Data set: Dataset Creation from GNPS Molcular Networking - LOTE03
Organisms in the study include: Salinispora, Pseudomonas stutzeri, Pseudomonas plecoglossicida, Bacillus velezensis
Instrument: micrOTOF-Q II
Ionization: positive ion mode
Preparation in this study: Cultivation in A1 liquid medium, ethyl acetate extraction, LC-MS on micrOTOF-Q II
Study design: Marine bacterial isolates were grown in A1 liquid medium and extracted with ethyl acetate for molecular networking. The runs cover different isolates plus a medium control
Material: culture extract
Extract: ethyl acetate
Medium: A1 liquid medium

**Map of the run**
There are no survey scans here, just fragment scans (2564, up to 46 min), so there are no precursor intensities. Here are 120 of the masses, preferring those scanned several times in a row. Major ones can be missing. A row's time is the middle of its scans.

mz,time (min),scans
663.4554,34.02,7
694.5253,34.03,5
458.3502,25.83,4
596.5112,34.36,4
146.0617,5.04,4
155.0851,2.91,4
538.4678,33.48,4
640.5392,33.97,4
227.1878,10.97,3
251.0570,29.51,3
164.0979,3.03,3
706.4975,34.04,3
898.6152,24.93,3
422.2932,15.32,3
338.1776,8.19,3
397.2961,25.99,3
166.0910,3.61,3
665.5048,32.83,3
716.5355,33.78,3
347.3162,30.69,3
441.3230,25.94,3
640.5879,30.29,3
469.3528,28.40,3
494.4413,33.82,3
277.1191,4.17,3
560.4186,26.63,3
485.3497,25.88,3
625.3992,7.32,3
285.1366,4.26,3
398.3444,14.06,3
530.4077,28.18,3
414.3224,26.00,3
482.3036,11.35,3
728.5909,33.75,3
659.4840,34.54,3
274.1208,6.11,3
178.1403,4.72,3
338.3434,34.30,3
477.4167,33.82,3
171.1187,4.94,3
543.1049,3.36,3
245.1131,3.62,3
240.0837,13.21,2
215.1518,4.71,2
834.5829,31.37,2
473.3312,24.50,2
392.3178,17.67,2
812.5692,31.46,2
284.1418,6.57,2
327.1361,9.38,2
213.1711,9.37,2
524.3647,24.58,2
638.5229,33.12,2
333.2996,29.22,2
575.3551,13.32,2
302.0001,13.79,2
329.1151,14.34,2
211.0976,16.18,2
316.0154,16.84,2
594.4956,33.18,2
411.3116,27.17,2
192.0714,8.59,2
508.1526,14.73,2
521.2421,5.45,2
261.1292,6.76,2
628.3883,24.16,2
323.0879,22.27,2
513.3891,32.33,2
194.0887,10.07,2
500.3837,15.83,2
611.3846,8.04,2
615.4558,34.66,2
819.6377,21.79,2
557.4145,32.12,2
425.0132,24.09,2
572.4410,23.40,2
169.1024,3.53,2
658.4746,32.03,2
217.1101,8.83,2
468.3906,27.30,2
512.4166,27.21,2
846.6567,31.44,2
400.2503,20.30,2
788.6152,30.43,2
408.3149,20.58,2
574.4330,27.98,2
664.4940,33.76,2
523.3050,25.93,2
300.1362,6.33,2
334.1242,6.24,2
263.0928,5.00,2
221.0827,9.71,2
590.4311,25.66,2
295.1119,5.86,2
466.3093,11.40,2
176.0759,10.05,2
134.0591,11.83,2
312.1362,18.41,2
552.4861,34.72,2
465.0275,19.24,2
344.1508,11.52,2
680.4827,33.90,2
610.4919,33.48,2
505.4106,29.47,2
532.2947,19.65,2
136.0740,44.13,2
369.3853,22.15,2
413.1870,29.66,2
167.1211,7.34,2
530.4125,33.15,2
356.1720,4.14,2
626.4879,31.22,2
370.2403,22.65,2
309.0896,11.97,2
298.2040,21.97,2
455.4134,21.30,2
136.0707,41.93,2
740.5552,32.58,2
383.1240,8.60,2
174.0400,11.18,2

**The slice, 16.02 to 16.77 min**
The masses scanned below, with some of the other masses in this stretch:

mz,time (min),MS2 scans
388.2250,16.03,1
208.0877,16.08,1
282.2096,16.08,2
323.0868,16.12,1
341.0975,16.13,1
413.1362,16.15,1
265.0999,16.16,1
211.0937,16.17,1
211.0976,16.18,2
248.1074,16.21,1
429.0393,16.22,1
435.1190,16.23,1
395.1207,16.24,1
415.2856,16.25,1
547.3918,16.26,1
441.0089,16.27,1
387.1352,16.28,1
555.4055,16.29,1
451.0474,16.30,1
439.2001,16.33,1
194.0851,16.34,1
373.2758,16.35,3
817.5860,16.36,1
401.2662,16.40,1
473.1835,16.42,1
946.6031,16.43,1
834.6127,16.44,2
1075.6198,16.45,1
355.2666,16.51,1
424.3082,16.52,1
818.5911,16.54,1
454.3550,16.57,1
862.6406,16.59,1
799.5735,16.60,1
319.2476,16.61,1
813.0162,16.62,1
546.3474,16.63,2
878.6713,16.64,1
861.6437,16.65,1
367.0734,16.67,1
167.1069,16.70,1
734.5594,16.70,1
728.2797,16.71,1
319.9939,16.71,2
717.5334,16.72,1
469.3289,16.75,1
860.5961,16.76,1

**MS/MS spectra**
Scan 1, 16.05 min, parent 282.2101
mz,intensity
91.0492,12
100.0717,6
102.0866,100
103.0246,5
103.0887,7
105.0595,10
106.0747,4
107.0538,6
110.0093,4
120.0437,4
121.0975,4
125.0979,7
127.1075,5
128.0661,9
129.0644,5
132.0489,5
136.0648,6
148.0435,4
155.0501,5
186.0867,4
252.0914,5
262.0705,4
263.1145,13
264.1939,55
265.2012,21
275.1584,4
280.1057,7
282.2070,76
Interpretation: Ion formula probably C16H28NO3+.

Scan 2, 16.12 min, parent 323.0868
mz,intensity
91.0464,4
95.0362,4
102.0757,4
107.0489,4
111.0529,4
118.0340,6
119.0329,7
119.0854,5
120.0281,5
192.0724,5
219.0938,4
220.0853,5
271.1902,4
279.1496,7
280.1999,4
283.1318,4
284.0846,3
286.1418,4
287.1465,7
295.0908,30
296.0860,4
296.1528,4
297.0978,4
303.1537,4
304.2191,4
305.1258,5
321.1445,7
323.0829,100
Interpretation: Mass differences fit CO to 295.0908. Candidate ion formulas, none certain: C14H15N2O7+, score 0.08.

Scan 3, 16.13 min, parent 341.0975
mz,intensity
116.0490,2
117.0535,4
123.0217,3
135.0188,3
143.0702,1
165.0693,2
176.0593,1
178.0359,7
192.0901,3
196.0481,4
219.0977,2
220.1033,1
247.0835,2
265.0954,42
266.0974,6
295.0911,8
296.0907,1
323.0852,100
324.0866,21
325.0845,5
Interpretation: Mass differences fit H2O to 323.0852. Candidate ion formulas, none certain: C14H17N2O8+, score 0.66; C15H15F2N2O5+, score 0.32. The first would be C14H16N2O8 as [M+H]+. Assuming C14H17N2O8+: assigned ions: 323.0852 C14H15N2O7+, 295.0911 C13H15N2O6+, 178.0359 C5H8NO6+, 117.0535 C5H9O3+.

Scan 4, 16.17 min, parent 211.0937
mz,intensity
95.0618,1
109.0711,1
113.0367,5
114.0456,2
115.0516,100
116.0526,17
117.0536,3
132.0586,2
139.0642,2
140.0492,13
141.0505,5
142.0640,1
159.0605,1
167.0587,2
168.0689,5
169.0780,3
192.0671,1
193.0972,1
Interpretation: Candidate ion formulas, none certain: C6H15N2O6+, score 0.10.

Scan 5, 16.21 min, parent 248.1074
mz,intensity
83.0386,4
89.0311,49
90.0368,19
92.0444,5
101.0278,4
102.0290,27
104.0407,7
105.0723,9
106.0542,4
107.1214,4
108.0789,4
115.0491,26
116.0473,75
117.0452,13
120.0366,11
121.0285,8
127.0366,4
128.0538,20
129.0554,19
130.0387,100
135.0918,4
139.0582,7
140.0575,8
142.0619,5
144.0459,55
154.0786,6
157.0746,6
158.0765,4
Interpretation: By mass alone: 115.0491 C4H7N2O2+. Candidate ion formulas, none certain: C9H18N3O3S+, score 0.22.

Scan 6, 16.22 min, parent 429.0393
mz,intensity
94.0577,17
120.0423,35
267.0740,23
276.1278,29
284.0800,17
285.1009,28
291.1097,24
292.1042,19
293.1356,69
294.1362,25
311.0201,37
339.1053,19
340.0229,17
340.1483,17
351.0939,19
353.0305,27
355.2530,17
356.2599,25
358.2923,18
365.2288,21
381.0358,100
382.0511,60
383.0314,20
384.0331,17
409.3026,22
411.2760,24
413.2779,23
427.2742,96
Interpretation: Mass differences fit CH2O2 to 383.0314, CH4S to 381.0358.

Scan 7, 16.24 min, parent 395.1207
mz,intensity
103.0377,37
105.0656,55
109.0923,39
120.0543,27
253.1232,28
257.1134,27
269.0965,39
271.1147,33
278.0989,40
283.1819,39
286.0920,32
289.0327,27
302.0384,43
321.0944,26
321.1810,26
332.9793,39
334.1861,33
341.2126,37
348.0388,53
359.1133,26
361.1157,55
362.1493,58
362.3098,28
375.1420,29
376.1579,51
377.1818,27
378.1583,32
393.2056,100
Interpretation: By mass alone: 103.0377 C4H7O3+.

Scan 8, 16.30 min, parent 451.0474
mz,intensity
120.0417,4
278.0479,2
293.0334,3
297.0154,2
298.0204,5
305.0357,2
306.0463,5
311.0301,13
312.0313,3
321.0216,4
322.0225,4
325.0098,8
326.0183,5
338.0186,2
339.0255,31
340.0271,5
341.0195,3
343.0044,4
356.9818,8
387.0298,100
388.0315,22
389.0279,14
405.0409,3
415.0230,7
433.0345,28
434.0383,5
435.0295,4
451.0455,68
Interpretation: Mass differences fit H2O to 433.0345, CH2O2 + H2O to 387.0298. Candidate ion formulas, none certain: C14H15N2O15+, score 0.39; C18H15N2O10S+, score 0.19.

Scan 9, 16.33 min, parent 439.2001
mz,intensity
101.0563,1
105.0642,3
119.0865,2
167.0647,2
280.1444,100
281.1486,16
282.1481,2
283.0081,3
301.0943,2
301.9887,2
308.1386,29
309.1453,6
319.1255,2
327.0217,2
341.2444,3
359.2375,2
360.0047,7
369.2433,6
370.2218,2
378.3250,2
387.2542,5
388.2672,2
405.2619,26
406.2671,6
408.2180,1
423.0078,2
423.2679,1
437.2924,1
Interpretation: C23H27N4O5+; most likely C23H26N4O5 as [M+H]+. No structure assigned.
Annotated peaks:
309.1453: C15H21N2O5+ (loss of C8H6N2)
308.1386: C18H18N3O2+ (loss of C5H9NO3)
280.1444: C17H18N3O+ (loss of C6H9NO4)

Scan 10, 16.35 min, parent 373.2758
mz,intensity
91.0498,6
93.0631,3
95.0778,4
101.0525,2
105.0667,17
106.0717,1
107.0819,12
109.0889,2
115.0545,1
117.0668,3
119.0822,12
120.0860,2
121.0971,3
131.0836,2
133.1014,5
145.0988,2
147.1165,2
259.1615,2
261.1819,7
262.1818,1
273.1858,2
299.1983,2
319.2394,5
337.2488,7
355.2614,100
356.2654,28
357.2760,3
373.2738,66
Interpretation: C24H37O3+; most likely C24H36O3 as [M+H]+. No structure assigned.
Annotated peaks:
373.2738: precursor
355.2614: C24H35O2+ (loss of H2O)
319.2394: C24H31+ (loss of 3 H2O)
133.1014: C10H13+

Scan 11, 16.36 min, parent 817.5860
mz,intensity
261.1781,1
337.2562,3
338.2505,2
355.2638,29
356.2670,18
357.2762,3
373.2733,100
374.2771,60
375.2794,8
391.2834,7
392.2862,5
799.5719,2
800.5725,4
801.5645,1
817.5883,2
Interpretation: The ion is C48H81O10+.
Annotated peaks:
817.5883: precursor
391.2834: C24H39O4+
373.2733: C24H37O3+
355.2638: C24H35O2+

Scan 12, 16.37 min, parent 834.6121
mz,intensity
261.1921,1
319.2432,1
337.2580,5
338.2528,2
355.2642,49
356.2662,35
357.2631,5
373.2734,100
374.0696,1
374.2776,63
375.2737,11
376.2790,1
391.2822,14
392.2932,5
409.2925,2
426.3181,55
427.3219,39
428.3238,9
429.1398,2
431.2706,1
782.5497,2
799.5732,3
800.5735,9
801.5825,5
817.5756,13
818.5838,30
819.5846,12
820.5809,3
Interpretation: The ion is C48H84NO10+.
Annotated peaks:
818.5838: C47H80NO10+ (loss of CH4)
817.5756: C48H81O10+ (loss of NH3)
800.5735: C47H78NO9+
427.3219: C28H43O3+
392.2932: C27H38NO+
391.2822: C24H39O4+
375.2737: C20H39O6+
373.2734: C24H37O3+
357.2631: C20H37O5+
355.2642: C24H35O2+
337.2580: C17H37O6+

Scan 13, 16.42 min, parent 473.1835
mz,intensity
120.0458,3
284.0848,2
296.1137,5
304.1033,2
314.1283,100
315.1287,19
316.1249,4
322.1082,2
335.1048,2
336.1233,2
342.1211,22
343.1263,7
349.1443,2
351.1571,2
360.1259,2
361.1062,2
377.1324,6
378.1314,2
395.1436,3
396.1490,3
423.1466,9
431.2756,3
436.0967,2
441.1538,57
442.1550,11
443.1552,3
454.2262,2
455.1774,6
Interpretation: C26H25N4O5+; most likely C26H24N4O5 as [M+H]+. No structure assigned. This scan alone may not settle the call.
Annotated peaks:
441.1538: C25H21N4O4+ (loss of CH4O)
423.1466: C25H19N4O3+
377.1324: C25H17N2O2+
314.1283: C20H16N3O+ (loss of C6H9NO4)

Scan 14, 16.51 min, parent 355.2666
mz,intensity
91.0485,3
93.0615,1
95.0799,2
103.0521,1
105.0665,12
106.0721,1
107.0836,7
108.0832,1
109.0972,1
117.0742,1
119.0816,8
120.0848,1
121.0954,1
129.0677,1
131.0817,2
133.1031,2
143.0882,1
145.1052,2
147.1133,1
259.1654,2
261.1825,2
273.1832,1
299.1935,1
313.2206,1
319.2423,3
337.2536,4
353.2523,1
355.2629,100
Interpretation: Mass differences fit H2O to 337.2536, 2 H2O to 319.2423.

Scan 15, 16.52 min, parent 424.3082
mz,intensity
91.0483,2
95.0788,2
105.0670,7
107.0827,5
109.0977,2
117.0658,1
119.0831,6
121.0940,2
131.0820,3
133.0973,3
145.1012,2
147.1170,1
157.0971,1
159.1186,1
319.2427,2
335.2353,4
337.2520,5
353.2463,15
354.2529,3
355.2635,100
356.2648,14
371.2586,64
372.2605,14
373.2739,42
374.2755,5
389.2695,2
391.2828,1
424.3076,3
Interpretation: Ion formula probably C24H42NO5+.

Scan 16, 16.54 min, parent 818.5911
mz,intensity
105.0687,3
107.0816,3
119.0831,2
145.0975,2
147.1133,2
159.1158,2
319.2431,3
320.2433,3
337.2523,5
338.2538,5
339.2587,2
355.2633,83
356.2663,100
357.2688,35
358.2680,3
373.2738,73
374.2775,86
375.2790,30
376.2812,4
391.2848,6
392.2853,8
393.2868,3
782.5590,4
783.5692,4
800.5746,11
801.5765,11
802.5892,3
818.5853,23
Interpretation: Ion formula probably C48H81O10+. What was isolated is the M+1 isotope of that ion.

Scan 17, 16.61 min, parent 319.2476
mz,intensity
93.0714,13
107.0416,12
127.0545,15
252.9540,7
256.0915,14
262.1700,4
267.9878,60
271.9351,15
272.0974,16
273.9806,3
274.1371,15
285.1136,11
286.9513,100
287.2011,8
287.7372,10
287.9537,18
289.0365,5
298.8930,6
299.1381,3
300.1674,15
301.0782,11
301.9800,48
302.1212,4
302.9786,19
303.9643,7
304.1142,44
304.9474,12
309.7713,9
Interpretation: By mass alone: 93.0714 C7H9+.

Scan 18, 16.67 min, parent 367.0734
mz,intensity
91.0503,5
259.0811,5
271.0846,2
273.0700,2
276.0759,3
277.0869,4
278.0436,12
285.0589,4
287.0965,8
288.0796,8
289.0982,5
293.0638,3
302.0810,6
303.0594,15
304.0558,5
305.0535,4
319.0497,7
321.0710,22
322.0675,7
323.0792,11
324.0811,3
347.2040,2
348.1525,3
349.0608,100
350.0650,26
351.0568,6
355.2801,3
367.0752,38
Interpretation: Mass differences fit H2O to 349.0608. Candidate ion formulas, none certain: C15H16N2O7P+, score 0.17.

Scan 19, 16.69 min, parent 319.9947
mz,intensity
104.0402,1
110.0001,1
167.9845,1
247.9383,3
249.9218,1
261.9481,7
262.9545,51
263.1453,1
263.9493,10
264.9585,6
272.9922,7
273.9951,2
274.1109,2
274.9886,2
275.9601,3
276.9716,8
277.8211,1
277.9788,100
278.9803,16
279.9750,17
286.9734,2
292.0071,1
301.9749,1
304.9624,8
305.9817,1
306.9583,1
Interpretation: Likely inorganic or metal-containing ion.

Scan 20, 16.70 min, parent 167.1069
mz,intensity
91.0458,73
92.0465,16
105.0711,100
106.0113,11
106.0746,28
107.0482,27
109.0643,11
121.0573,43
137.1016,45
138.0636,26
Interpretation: C10H15O2+; most likely C10H14O2 as [M+H]+. No structure assigned. Much of the strong signal is not assigned to this ion.

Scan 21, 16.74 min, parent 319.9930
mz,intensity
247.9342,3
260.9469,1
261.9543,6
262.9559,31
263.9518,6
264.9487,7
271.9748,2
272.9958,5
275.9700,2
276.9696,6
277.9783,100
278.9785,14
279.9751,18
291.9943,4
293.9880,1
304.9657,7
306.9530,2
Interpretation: Likely inorganic or metal-containing ion.

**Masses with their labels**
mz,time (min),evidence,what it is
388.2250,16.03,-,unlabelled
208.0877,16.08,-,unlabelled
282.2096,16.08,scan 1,tentatively C16H28NO3+
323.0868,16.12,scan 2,unlabelled
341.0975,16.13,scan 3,unlabelled
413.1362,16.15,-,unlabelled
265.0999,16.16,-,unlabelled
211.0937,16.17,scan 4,unlabelled
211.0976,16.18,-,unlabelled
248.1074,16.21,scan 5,unlabelled
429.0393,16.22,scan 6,unlabelled
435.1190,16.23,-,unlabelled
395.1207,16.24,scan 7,unlabelled
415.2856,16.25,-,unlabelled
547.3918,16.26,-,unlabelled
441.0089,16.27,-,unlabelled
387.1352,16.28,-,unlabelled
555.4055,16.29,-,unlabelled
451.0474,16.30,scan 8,unlabelled
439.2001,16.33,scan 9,probably C23H26N4O5 [M+H]+
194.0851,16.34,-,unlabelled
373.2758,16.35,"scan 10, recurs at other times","probably C24H36O3 [M+H]+ (perhaps background, or a peak's tail)"
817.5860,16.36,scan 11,C48H81O10+
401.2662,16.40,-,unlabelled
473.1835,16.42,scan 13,probably C26H24N4O5 [M+H]+
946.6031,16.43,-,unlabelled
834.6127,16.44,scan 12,C48H84NO10+
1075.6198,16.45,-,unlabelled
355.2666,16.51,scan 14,unlabelled
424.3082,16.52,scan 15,tentatively C24H42NO5+
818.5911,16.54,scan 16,perhaps an isotope peak of C48H81O10+
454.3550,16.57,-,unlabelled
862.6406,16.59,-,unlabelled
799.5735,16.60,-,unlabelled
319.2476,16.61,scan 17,unlabelled
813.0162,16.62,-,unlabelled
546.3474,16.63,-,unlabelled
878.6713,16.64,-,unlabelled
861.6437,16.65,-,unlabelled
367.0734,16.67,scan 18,unlabelled
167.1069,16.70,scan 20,probably C10H14O2 [M+H]+ (the spectrum may be mixed)
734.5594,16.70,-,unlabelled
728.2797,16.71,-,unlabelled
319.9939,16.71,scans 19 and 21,probably an inorganic or metal-containing ion
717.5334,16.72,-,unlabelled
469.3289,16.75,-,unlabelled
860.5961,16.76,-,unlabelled